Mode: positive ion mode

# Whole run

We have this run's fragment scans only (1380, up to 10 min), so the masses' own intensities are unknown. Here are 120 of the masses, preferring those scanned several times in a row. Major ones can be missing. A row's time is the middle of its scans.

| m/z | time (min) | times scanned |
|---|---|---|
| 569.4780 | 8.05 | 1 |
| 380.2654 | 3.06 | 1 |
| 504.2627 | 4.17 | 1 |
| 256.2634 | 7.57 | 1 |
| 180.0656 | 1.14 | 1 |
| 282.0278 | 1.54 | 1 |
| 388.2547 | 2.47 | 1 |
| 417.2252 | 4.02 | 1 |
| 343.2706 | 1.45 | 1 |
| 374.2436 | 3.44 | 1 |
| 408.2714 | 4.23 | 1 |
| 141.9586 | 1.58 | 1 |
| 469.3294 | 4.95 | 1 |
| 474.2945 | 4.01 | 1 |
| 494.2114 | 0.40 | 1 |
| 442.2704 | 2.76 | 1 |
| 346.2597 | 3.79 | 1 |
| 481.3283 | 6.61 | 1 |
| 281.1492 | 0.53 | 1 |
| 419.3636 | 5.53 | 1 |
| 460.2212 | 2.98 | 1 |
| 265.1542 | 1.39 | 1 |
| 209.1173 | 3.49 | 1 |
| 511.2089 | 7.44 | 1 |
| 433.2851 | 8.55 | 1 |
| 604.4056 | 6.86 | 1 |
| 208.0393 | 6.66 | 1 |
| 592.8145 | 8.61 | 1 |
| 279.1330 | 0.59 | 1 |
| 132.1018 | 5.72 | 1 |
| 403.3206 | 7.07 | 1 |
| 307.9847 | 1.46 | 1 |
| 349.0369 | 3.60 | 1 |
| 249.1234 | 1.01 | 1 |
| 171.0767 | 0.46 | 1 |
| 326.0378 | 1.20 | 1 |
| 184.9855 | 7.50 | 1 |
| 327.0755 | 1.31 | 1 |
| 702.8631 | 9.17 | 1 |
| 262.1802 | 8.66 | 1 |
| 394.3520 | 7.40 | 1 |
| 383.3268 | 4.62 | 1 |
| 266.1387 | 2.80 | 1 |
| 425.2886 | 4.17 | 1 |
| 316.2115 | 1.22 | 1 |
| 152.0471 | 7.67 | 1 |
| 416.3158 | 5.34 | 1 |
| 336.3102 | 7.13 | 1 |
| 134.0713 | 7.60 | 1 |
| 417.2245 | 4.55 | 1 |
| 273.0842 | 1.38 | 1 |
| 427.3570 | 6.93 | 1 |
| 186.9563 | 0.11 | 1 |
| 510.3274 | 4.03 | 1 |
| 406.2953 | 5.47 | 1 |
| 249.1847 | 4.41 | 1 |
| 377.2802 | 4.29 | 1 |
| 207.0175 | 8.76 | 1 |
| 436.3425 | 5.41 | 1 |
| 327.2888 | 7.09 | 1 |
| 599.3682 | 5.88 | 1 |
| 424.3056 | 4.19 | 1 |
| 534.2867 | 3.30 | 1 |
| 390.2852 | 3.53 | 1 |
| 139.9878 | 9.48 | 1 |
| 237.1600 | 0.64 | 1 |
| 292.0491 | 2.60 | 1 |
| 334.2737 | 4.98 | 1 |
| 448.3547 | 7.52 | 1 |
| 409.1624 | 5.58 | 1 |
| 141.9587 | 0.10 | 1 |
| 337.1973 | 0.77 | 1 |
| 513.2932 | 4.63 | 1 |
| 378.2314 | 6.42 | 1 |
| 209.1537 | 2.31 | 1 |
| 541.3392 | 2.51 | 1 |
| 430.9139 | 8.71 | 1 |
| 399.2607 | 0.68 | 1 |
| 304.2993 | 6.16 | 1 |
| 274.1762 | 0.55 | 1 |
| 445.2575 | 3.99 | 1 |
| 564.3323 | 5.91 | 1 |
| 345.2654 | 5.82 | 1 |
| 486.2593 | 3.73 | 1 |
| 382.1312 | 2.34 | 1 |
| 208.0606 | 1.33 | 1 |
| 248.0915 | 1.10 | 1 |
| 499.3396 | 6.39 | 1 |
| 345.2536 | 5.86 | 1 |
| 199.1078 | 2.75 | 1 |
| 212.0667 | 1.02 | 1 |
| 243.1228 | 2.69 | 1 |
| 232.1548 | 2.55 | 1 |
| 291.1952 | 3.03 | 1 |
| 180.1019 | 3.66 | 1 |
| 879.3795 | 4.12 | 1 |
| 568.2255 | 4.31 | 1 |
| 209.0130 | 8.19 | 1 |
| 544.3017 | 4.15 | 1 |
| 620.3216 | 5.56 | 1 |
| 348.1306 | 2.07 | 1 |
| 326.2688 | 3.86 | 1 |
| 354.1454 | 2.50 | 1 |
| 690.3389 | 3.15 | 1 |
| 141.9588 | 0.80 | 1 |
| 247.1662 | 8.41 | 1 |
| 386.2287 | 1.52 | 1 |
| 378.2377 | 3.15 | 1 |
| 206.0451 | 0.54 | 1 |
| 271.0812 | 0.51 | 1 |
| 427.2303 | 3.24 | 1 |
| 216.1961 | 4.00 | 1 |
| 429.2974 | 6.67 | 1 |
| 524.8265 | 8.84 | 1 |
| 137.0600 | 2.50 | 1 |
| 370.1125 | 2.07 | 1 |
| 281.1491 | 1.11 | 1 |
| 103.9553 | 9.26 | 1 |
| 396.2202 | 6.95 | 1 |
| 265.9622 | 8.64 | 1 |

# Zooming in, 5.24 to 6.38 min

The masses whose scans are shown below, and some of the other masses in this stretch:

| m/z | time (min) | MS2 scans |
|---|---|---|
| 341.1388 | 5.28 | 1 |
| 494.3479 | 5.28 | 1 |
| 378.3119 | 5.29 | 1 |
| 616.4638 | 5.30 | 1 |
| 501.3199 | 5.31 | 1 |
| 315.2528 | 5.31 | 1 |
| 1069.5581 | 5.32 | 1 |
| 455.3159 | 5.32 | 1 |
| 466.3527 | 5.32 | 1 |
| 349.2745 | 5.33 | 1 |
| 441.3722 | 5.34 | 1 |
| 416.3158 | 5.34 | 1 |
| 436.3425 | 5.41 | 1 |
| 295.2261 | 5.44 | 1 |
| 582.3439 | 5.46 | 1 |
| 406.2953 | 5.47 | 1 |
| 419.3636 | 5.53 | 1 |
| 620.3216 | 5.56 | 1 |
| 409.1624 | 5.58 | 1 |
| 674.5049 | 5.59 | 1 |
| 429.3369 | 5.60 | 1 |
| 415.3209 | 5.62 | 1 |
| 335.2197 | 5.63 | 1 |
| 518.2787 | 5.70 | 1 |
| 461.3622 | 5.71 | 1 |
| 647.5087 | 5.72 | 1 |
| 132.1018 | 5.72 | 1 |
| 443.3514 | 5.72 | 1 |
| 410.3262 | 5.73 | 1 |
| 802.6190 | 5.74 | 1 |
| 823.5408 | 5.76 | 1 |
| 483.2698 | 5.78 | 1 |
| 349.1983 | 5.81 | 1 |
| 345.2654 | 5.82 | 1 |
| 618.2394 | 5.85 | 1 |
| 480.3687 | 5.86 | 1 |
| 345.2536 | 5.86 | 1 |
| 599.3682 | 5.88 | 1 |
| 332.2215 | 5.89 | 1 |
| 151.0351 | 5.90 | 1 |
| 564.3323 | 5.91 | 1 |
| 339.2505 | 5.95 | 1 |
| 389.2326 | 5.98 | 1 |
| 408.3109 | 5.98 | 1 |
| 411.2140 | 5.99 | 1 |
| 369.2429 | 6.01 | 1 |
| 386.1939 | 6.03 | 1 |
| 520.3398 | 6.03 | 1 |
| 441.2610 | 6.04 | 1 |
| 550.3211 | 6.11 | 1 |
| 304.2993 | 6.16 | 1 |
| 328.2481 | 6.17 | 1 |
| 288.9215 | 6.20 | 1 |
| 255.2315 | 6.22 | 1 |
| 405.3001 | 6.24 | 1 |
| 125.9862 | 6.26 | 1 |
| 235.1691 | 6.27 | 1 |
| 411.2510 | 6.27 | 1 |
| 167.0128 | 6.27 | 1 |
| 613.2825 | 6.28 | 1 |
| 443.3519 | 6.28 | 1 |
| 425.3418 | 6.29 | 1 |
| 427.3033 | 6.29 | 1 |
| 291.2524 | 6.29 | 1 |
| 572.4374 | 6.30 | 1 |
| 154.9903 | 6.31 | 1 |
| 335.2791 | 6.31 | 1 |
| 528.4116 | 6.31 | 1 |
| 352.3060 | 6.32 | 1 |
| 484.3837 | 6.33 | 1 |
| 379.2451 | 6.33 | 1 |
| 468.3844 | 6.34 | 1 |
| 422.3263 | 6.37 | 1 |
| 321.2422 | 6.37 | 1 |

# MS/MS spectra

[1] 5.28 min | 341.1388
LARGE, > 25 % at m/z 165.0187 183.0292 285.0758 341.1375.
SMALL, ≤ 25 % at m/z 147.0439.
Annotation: Tentative: 8-Prenylnaringenin (C20H20O5, [M+H]+), c12c(O)cc(O)c(CC=C(C)C)c1OC(c1ccc(O)cc1)CC2=O, or a close isomer. The isomer 6-Prenylnaringenin (CC(C)=CCc1c(O)cc2c(c1O)C(=O)CC(c1ccc(O)cc1)O2) fits about as well. Class: Flavonoids.
Peaks:
- 341.1375 = C20H21O5+ (precursor)
- 285.0758 = C16H13O5+ loss of C4H8
- 183.0292 = C8H7O5+
- 165.0187 = C8H5O4+
- 147.0439 = C9H7O2+

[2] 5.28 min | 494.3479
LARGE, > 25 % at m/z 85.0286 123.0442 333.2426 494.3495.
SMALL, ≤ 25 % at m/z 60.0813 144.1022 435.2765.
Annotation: Level 3: CAR 21:4;O2 | C28H47NO6 | [M+H]+.
Peaks:
- 494.3495 = C28H48NO6+ (precursor)
- 435.2765 = C25H39O6+ loss of C3H9N
- 333.2426 = C21H33O3+
- 144.1022 = C7H14NO2+
- 123.0442 = C7H7O2+
- 85.0286 = C4H5O2+
- 60.0813 = C3H10N+

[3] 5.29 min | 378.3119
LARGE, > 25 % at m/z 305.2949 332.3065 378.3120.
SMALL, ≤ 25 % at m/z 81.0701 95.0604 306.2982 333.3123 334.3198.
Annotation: Likely formula C22H39N3O2 ([M+H]+, ion C22H40N3O2+). Class: Carboxylic acids and derivatives.
Ranked candidates for C22H39N3O2 [M+H]+:
- 19% CCCCCCCCCCCCCCCC1NC(C(=O)O)Cc2[nH]cnc21 (in silico)
- 81% other
Peaks:
- 378.3120 = C22H40N3O2+ (precursor)
- 332.3065 = C21H38N3+ loss of CH2O2
- 305.2949 = C20H37N2+ loss of C2H3NO2
- 95.0604 = C5H7N2+
- 81.0701 = C6H9+

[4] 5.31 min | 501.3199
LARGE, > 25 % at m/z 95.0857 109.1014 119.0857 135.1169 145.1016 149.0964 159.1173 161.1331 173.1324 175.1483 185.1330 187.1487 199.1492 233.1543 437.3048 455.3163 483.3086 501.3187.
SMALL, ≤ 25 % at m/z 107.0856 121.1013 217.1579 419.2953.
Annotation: Likely formula C30H44O6 ([M+H]+, ion C30H45O6+). Class: Prenol lipids.
Ranked candidates for C30H44O6 [M+H]+:
- 8% Diospyric acid a, C=C1CCC2(C(=O)O)CCC3(C)C(=CCC4C5(C)CCC(O)C(C)(C(=O)O)C5CCC43C)C2C1(C)O
- 4% CC1=C(C)C2C3=CCC4C5(C)CC(O)C(O)C(C)(C(=O)O)C5CCC4(C)C3(C)CCC2C(C(=O)O)C1
- 4% CC1CC(=O)C2(C)CCC3(C)C(=C(O)C(=O)C4C5(C)CCC(O)C(C)(C(=O)O)C5CCC43C)C2C1C
- 3% CC1(C)C=C2C3=CCC4C5(C)CC(O)C(O)C(C)(C(=O)O)C5CCC4(C)C3(C)CCC2(C(=O)O)CC1
- 81% other
Peaks:
- 501.3187 = C30H45O6+ (precursor)
- 483.3086 = C30H43O5+ loss of H2O
- 455.3163 = C29H43O4+ loss of CH2O2
- 437.3048 = C29H41O3+ loss of CH2O2 + H2O
- 419.2953 = C29H39O2+
- 233.1543 = C15H21O2+
- 217.1579 = C15H21O+
- 199.1492 = C15H19+
- 187.1487 = C14H19+
- 185.1330 = C14H17+
- 175.1483 = C13H19+
- 173.1324 = C13H17+
- 161.1331 = C12H17+
- 159.1173 = C12H15+
- 149.0964 = C10H13O+
- 145.1016 = C11H13+
- 135.1169 = C10H15+
- 121.1013 = C9H13+
- 119.0857 = C9H11+
- 109.1014 = C8H13+
- 107.0856 = C8H11+
- 95.0857 = C7H11+

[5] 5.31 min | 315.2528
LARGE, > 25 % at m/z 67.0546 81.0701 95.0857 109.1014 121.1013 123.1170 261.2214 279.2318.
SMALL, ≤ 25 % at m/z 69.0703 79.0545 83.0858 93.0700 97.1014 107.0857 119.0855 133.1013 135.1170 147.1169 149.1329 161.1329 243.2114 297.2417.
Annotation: Likely formula C18H34O4 ([M+H]+, ion C18H35O4+).
Ranked candidates for C18H34O4 [M+H]+:
- 10% 18-hydroxy-(9,10)-epoxy-octadecanoate, O=C(O)CCCCCCCC1OC1CCCCCCCCO
- 90% other
Peaks:
- 297.2417 = C18H33O3+ loss of H2O
- 279.2318 = C18H31O2+ loss of 2 H2O
- 261.2214 = C18H29O+ loss of 3 H2O
- 243.2114 = C18H27+
- 161.1329 = C12H17+
- 149.1329 = C11H17+
- 147.1169 = C11H15+
- 135.1170 = C10H15+
- 133.1013 = C10H13+
- 123.1170 = C9H15+
- 121.1013 = C9H13+
- 119.0855 = C9H11+
- 109.1014 = C8H13+
- 107.0857 = C8H11+
- 97.1014 = C7H13+
- 95.0857 = C7H11+
- 93.0700 = C7H9+
- 83.0858 = C6H11+
- 81.0701 = C6H9+
- 79.0545 = C6H7+
- 69.0703 = C5H9+
- 67.0546 = C5H7+

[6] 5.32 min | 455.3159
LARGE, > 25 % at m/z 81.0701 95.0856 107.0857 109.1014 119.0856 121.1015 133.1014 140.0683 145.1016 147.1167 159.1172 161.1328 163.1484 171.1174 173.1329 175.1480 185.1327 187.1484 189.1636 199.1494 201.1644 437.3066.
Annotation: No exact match. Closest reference: Asiatic Acid, CC1CCC2(C(=O)O)CCC3(C)C(=CCC4C5(C)CC(O)C(O)C(C)(CO)C5CCC43C)C2C1C ([M+H-H2O]+ 471.3469), shifted by -16.0313 (-CH4). 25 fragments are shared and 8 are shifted. That gives C29H43O4+. The formula is firmer than the structure.
Peaks:
- 437.3066 = C29H41O3+ loss of H2O
- 201.1644 = C15H21+
- 199.1494 = C15H19+
- 189.1636 = C14H21+
- 187.1484 = C14H19+
- 185.1327 = C14H17+
- 175.1480 = C13H19+
- 173.1329 = C13H17+
- 171.1174 = C13H15+
- 163.1484 = C12H19+
- 161.1328 = C12H17+
- 159.1172 = C12H15+
- 147.1167 = C11H15+
- 145.1016 = C11H13+
- 133.1014 = C10H13+
- 121.1015 = C9H13+
- 119.0856 = C9H11+
- 109.1014 = C8H13+
- 107.0857 = C8H11+
- 95.0856 = C7H11+
- 81.0701 = C6H9+

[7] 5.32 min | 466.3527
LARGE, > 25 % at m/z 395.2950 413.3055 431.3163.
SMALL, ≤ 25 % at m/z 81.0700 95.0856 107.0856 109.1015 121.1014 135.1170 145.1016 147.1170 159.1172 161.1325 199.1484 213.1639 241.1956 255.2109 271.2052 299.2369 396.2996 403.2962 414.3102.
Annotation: Likely formula C27H44O5 ([M+NH4]+, ion C27H48NO5+). Class: Steroids and steroid derivatives.
Ranked candidates for C27H44O5 [M+NH4]+:
- 10% CC(=CCCC(C)C1CCC2C3C(O)CC4CC(O)CCC4(C)C3CC(O)C12C)C(=O)O
- 7% CC(CCC(O)C(C)C(=O)O)C1CCC2C3C(O)C=C4CC(O)CCC4(C)C3CCC12C
- 83% other
Peaks:
- 431.3163 = C27H43O4+ loss of H2O + NH3
- 413.3055 = C27H41O3+ loss of 2 H2O + NH3
- 395.2950 = C27H39O2+
- 255.2109 = C19H27+
- 241.1956 = C18H25+
- 213.1639 = C16H21+
- 199.1484 = C15H19+
- 161.1325 = C12H17+
- 159.1172 = C12H15+
- 147.1170 = C11H15+
- 145.1016 = C11H13+
- 135.1170 = C10H15+
- 121.1014 = C9H13+
- 109.1015 = C8H13+
- 107.0856 = C8H11+
- 95.0856 = C7H11+
- 81.0700 = C6H9+

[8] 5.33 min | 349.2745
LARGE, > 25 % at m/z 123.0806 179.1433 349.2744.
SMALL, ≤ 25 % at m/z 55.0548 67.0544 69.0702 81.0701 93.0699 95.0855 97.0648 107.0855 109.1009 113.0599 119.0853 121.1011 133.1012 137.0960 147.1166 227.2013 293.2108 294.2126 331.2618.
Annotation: Ion formula C22H37O3+; adduct and structure open.
Peaks:
- 349.2744 = C22H37O3+ (precursor)
- 331.2618 = C22H35O2+ loss of H2O
- 293.2108 = C18H29O3+ loss of C4H8
- 227.2013 = C14H27O2+
- 179.1433 = C12H19O+
- 147.1166 = C11H15+
- 137.0960 = C9H13O+
- 133.1012 = C10H13+
- 123.0806 = C8H11O+
- 121.1011 = C9H13+
- 119.0853 = C9H11+
- 113.0599 = C6H9O2+
- 109.1009 = C8H13+
- 107.0855 = C8H11+
- 97.0648 = C6H9O+
- 95.0855 = C7H11+
- 93.0699 = C7H9+
- 81.0701 = C6H9+
- 69.0702 = C5H9+
- 67.0544 = C5H7+
- 55.0548 = C4H7+

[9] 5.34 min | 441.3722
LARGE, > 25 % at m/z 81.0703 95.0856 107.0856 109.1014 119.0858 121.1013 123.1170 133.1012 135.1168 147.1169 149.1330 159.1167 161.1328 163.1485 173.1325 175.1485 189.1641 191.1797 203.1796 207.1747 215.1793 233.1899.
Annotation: Ion formula C30H49O2+; adduct and structure open. Class: Prenol lipids.
Peaks:
- 233.1899 = C16H25O+
- 215.1793 = C16H23+
- 207.1747 = C14H23O+
- 203.1796 = C15H23+
- 191.1797 = C14H23+
- 189.1641 = C14H21+
- 175.1485 = C13H19+
- 173.1325 = C13H17+
- 163.1485 = C12H19+
- 161.1328 = C12H17+
- 159.1167 = C12H15+
- 149.1330 = C11H17+
- 147.1169 = C11H15+
- 135.1168 = C10H15+
- 133.1012 = C10H13+
- 123.1170 = C9H15+
- 121.1013 = C9H13+
- 119.0858 = C9H11+
- 109.1014 = C8H13+
- 107.0856 = C8H11+
- 95.0856 = C7H11+
- 81.0703 = C6H9+

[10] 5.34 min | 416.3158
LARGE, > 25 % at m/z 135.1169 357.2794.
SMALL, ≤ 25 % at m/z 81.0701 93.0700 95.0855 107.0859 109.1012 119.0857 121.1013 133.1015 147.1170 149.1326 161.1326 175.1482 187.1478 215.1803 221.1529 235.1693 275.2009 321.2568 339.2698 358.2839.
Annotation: Ion formula C26H42NO3+; adduct and structure open. Class: Steroids and steroid derivatives.
Peaks:
- 357.2794 = C24H37O2+ loss of C2H5NO
- 339.2698 = C24H35O+ loss of C2H7NO2
- 321.2568 = C24H33+
- 275.2009 = C18H27O2+
- 235.1693 = C15H23O2+
- 221.1529 = C14H21O2+
- 215.1803 = C16H23+
- 187.1478 = C14H19+
- 175.1482 = C13H19+
- 161.1326 = C12H17+
- 149.1326 = C11H17+
- 147.1170 = C11H15+
- 135.1169 = C10H15+
- 133.1015 = C10H13+
- 121.1013 = C9H13+
- 119.0857 = C9H11+
- 109.1012 = C8H13+
- 107.0859 = C8H11+
- 95.0855 = C7H11+
- 93.0700 = C7H9+
- 81.0701 = C6H9+

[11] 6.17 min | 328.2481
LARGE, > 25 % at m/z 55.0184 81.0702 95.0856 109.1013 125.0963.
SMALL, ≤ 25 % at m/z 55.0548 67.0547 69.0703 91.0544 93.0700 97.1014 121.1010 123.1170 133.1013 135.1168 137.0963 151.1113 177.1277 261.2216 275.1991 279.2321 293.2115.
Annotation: Likely formula C18H30O4 ([M+NH4]+, ion C18H34NO4+).
Peaks:
- 293.2115 = C18H29O3+ loss of H2O + NH3
- 177.1277 = C12H17O+
- 151.1113 = C10H15O+
- 137.0963 = C9H13O+
- 135.1168 = C10H15+
- 133.1013 = C10H13+
- 125.0963 = C8H13O+
- 123.1170 = C9H15+
- 121.1010 = C9H13+
- 109.1013 = C8H13+
- 97.1014 = C7H13+
- 95.0856 = C7H11+
- 93.0700 = C7H9+
- 91.0544 = C7H7+
- 81.0702 = C6H9+
- 69.0703 = C5H9+
- 67.0547 = C5H7+
- 55.0548 = C4H7+
- 55.0184 = C3H3O+

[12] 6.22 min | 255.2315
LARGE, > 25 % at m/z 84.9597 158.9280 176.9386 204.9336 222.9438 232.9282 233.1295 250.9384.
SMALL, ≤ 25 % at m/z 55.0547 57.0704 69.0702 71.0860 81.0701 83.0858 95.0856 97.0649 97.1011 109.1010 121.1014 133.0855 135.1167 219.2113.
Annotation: Ion formula C16H31O2+; adduct and structure open. Much of the strong signal is not assigned to this ion.

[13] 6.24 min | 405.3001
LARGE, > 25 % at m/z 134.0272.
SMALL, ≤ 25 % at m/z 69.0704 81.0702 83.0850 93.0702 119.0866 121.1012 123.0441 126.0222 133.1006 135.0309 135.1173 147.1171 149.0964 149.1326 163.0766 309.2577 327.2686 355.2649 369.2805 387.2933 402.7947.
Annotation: Likely formula C25H40O4 ([M+H]+, ion C25H41O4+). Class: Steroids and steroid derivatives.
Ranked candidates for C25H40O4 [M+H]+:
- 8% COC(=O)CCC(C)C1CCC2C3CCC4CCCCC4(C)C3C(O)C(=O)C12C
- 5% COC1CCC2(C)C(CCC3C2CC(=O)C2(C)C(C(C)CCC(=O)O)CCC32)C1
- 3% methyl (3alpha)-3-hydroxy-12-oxocholan-24-oate, COC(=O)CCC(C)C1CCC2C3CCC4CC(O)CCC4(C)C3CC(=O)C12C
- 84% other
Peaks:
- 369.2805 = C25H37O2+ loss of 2 H2O
- 355.2649 = C24H35O2+
- 327.2686 = C23H35O+ loss of C2H6O3
- 309.2577 = C23H33+
- 163.0766 = C10H11O2+
- 149.1326 = C11H17+
- 149.0964 = C10H13O+
- 147.1171 = C11H15+
- 135.1173 = C10H15+
- 133.1006 = C10H13+
- 123.0441 = C7H7O2+
- 121.1012 = C9H13+
- 119.0866 = C9H11+
- 93.0702 = C7H9+
- 83.0850 = C6H11+
- 81.0702 = C6H9+
- 69.0704 = C5H9+

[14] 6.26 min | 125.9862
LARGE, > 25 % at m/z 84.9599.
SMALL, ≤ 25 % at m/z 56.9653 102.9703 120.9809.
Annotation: Likely calcium adduct ion: CaC3H4NO2+.

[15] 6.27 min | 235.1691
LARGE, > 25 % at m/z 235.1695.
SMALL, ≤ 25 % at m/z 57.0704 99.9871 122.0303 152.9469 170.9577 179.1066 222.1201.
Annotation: Tentatively 3,5-Ditert-butyl-4-hydroxybenzaldehyde, CC(C)(C)c1cc(C=O)cc(C(C)(C)C)c1O (C15H22O2, [M+H]+).
Ranked candidates for C15H22O2 [M+H]+:
- 69% 3,5-Ditert-butyl-4-hydroxybenzaldehyde, CC(C)(C)c1cc(C=O)cc(C(C)(C)C)c1O
- 19% 3,5-Di-tert-butylsalicylaldehyde, CC(C)(C)c1cc(C=O)c(O)c(C(C)(C)C)c1
- 3% 3,5-Di-tert-butylbenzoic acid, CC(C)(C)c1cc(C(=O)O)cc(C(C)(C)C)c1
- 9% other
Peaks:
- 235.1695 = C15H23O2+ (precursor)
- 179.1066 = C11H15O2+ loss of C4H8
- 57.0704 = C4H9+

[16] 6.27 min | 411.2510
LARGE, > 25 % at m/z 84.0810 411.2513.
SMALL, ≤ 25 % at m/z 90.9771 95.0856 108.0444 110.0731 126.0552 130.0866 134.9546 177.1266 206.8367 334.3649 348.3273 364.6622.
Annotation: Low-mass fragments fit 126.0552 C6H8NO2+, 84.0810 C5H10N+.

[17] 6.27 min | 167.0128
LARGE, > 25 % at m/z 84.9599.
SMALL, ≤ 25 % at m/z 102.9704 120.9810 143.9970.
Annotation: Reads as inorganic or metal-containing ion.

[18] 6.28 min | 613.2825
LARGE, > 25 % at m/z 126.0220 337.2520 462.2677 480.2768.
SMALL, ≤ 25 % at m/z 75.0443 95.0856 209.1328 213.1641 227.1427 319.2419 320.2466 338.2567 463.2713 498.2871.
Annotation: Ion formula C26H49N2O10S2+; adduct and structure open. Class: Steroids and steroid derivatives.
Peaks:
- 227.1427 = C16H19O+
- 213.1641 = C16H21+
- 126.0220 = C2H8NO3S+
- 95.0856 = C7H11+
- 75.0443 = C3H7O2+

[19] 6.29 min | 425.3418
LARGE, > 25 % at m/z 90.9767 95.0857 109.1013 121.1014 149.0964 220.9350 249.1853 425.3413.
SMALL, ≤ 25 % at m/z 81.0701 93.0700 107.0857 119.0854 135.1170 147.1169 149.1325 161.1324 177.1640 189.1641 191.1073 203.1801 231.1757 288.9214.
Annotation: Ion formula probably C29H45O2+.
Peaks:
- 425.3413 = C29H45O2+ (precursor)
- 249.1853 = C16H25O2+
- 231.1757 = C16H23O+
- 203.1801 = C15H23+
- 191.1073 = C12H15O2+
- 189.1641 = C14H21+
- 177.1640 = C13H21+
- 161.1324 = C12H17+
- 149.1325 = C11H17+
- 149.0964 = C10H13O+
- 147.1169 = C11H15+
- 135.1170 = C10H15+
- 121.1014 = C9H13+
- 119.0854 = C9H11+
- 109.1013 = C8H13+
- 107.0857 = C8H11+
- 95.0857 = C7H11+
- 93.0700 = C7H9+
- 81.0701 = C6H9+

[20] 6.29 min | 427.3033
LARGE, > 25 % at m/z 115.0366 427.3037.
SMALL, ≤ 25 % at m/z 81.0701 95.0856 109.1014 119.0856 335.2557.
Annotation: Ion formula C22H44NaO6+; adduct and structure open. This scan alone may not settle the call.
Peaks:
- 427.3037 = C22H44NaO6+ (precursor)
- 335.2557 = C19H36NaO3+ loss of C3H8O3
- 119.0856 = C9H11+
- 115.0366 = C3H8NaO3+
- 109.1014 = C8H13+
- 95.0856 = C7H11+
- 81.0701 = C6H9+

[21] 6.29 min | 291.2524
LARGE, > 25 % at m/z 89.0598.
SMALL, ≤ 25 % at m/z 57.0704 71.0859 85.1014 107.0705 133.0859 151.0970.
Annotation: Tentatively 2-[2-(2-decoxyethoxy)ethoxy]ethanol, CCCCCCCCCCOCCOCCOCCO or a related isomer (C16H34O4, [M+H]+). Class: Organooxygen compounds.
Peaks:
- 151.0970 = C6H15O4+
- 107.0705 = C4H11O3+
- 85.1014 = C6H13+
- 71.0859 = C5H11+
- 57.0704 = C4H9+

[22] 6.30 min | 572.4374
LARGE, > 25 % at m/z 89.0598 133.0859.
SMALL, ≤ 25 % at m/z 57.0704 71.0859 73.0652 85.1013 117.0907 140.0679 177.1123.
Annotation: Tentatively CCCCCCCCCCOCCOCCOCCOCCOCCOCCOCCOCCOCCO or a related isomer (C28H58O10, [M+NH4]+). Class: Organooxygen compounds.
Peaks:
- 177.1123 = C8H17O4+
- 133.0859 = C6H13O3+
- 117.0907 = C6H13O2+
- 89.0598 = C4H9O2+
- 85.1013 = C6H13+
- 73.0652 = C4H9O+
- 71.0859 = C5H11+
- 57.0704 = C4H9+

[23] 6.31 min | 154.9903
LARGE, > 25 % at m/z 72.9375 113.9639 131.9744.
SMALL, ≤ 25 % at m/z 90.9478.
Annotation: Reads as inorganic or metal-containing ion.

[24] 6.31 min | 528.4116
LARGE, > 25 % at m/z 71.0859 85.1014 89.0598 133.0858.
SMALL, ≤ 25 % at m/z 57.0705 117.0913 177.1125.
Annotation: [M+NH4]+ of C26H54O9; probably CCCCCCCCCCOCCOCCOCCOCCOCCOCCOCCOCCO or a near isomer. Class: Organooxygen compounds.
Peaks:
- 177.1125 = C8H17O4+
- 133.0858 = C6H13O3+
- 117.0913 = C6H13O2+
- 89.0598 = C4H9O2+
- 85.1014 = C6H13+
- 71.0859 = C5H11+
- 57.0705 = C4H9+

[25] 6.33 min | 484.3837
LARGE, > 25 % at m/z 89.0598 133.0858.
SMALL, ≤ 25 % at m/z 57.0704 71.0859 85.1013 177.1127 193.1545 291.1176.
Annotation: Tentatively CCCCCCCCCCOCCOCCOCCOCCOCCOCCOCCO or a related isomer (C24H50O8, [M+NH4]+). Class: Organooxygen compounds.
Peaks:
- 177.1127 = C8H17O4+
- 133.0858 = C6H13O3+
- 89.0598 = C4H9O2+
- 85.1013 = C6H13+
- 71.0859 = C5H11+
- 57.0704 = C4H9+

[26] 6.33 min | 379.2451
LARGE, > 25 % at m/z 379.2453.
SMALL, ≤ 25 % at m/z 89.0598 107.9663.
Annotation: Ion formula probably C20H36NaO5+. Another ion of the same compound would help confirm this.

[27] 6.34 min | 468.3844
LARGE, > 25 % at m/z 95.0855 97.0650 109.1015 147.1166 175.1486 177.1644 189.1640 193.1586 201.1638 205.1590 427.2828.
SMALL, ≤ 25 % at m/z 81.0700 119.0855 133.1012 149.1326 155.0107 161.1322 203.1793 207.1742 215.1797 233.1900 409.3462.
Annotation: Ion formula probably C31H50NO2+. Another ion of the same compound would help confirm this.
Peaks:
- 409.3462 = C29H45O+ loss of C2H5NO
- 233.1900 = C16H25O+
- 215.1797 = C16H23+
- 207.1742 = C14H23O+
- 205.1590 = C14H21O+
- 203.1793 = C15H23+
- 201.1638 = C15H21+
- 193.1586 = C13H21O+
- 189.1640 = C14H21+
- 177.1644 = C13H21+
- 175.1486 = C13H19+
- 161.1322 = C12H17+
- 149.1326 = C11H17+
- 147.1166 = C11H15+
- 133.1012 = C10H13+
- 119.0855 = C9H11+
- 109.1015 = C8H13+
- 97.0650 = C6H9O+
- 95.0855 = C7H11+
- 81.0700 = C6H9+

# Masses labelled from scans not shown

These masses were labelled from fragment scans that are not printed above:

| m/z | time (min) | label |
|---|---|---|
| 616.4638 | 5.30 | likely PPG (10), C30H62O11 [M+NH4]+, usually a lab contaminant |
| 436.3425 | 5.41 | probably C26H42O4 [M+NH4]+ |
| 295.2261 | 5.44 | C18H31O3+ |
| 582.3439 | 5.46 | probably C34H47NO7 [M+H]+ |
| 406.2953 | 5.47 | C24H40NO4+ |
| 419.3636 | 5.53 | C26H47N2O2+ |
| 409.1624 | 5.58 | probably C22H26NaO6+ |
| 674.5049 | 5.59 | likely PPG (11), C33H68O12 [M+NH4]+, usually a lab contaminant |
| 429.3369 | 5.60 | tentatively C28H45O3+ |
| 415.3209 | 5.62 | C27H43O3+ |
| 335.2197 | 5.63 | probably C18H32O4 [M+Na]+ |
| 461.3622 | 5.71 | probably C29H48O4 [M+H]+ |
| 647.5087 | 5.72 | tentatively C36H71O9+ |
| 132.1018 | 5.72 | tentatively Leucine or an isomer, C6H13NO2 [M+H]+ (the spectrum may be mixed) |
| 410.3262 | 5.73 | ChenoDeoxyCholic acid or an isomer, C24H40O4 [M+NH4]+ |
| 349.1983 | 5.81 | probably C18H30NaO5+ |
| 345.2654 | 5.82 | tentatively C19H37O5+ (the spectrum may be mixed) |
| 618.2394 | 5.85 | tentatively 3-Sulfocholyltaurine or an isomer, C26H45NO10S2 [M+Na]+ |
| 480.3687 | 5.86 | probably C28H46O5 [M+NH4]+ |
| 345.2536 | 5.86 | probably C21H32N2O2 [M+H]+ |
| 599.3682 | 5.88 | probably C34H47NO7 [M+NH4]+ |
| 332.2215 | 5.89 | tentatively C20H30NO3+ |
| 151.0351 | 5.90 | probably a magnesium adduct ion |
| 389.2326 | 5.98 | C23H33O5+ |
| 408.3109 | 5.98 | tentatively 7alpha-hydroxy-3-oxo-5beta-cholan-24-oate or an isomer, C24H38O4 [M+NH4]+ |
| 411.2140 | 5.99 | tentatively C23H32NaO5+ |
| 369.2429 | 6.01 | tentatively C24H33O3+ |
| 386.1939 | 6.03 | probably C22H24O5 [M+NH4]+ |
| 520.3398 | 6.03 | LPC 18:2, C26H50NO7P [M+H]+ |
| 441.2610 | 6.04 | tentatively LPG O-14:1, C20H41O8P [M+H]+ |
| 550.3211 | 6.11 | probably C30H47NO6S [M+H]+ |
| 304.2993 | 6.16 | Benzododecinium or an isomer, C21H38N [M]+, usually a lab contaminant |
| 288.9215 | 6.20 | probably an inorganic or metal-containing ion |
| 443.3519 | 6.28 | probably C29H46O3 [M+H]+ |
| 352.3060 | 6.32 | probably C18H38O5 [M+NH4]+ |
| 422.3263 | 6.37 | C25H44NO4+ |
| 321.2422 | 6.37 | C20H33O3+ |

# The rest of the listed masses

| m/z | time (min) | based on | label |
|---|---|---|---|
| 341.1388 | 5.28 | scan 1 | tentatively 8-Prenylnaringenin or an isomer, C20H20O5 [M+H]+ |
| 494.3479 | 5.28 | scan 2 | CAR 21:4;O2, C28H47NO6 [M+H]+ |
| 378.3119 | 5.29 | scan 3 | probably C22H39N3O2 [M+H]+ |
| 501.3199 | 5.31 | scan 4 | probably C30H44O6 [M+H]+ |
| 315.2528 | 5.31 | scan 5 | probably C18H34O4 [M+H]+ |
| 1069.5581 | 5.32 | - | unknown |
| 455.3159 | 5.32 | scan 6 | C29H43O4+ |
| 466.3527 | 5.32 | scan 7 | probably C27H44O5 [M+NH4]+ |
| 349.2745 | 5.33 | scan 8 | C22H37O3+ |
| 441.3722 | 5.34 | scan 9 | C30H49O2+ |
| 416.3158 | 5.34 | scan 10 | C26H42NO3+ |
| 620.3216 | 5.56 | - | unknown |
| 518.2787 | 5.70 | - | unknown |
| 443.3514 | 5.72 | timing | probably [M+H-H2O]+ of the molecule that gives 461.3622 (C29H48O4) |
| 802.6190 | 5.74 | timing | probably [2M+NH4]+ of the molecule that gives 410.3262 (ChenoDeoxyCholic acid or an isomer) |
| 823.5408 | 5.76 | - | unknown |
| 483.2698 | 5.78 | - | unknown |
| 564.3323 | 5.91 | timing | probably [M+H-H2O]+ of the molecule that gives 599.3682 (C34H47NO7) |
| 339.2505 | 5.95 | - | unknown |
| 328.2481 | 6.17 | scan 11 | probably C18H30O4 [M+NH4]+ |
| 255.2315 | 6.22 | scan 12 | probably C16H31O2+ (the spectrum may be mixed) |
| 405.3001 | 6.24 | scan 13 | probably C25H40O4 [M+H]+ |
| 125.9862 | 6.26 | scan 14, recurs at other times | probably a calcium adduct ion (perhaps background, or a peak's tail) |
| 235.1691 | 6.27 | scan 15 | tentatively 3,5-Ditert-butyl-4-hydroxybenzaldehyde, C15H22O2 [M+H]+, usually a lab contaminant |
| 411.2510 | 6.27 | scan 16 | unknown |
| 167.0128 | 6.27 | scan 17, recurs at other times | probably an inorganic or metal-containing ion (perhaps background, or a peak's tail) |
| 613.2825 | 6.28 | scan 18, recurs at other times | C26H49N2O10S2+ (perhaps background, or a peak's tail) |
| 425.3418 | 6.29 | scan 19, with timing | probably [M+H-H2O]+ of the molecule that gives 443.3519 (C29H46O3) |
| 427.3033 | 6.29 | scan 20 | probably C22H44NaO6+ |
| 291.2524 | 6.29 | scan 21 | tentatively 2-[2-(2-decoxyethoxy)ethoxy]ethanol or an isomer, C16H34O4 [M+H]+, usually a lab contaminant |
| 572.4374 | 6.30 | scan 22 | tentatively CCCCCCCCCCOCCOCCOCCOCCOCCOCCOCCOCCOCCO or an isomer, C28H58O10 [M+NH4]+, usually a lab contaminant |
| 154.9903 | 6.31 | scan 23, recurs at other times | probably an inorganic or metal-containing ion (perhaps background, or a peak's tail) |
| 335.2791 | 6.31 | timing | probably [M+H]+ of the molecule that gives 352.3060 (C18H38O5) |
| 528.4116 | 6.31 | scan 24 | likely CCCCCCCCCCOCCOCCOCCOCCOCCOCCOCCOCCO or an isomer, C26H54O9 [M+NH4]+, usually a lab contaminant |
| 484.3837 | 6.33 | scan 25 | tentatively CCCCCCCCCCOCCOCCOCCOCCOCCOCCOCCO or an isomer, C24H50O8 [M+NH4]+, usually a lab contaminant |
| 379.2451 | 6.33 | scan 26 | tentatively C20H36NaO5+ |
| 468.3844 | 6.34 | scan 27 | tentatively C31H50NO2+ |

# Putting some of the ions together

- At 5.71 min, 2 masses probably come from one molecule, C29H48O4: 461.3622 [M+H]+ and 443.3514 [M+H-H2O]+.
- At 5.73 min, 2 masses probably come from one molecule, ChenoDeoxyCholic acid or an isomer (C24H40O4): 410.3262 [M+NH4]+ and 802.6190 [2M+NH4]+.
- At 5.88 min, 2 masses probably come from one molecule, C34H47NO7: 599.3682 [M+NH4]+ and 564.3323 [M+H-H2O]+.
- At 6.28 min, 2 masses probably come from one molecule, C29H46O3: 443.3519 [M+H]+ and 425.3418 [M+H-H2O]+.
- At 6.32 min, 2 masses probably come from one molecule, C18H38O5: 352.3060 [M+NH4]+ and 335.2791 [M+H]+.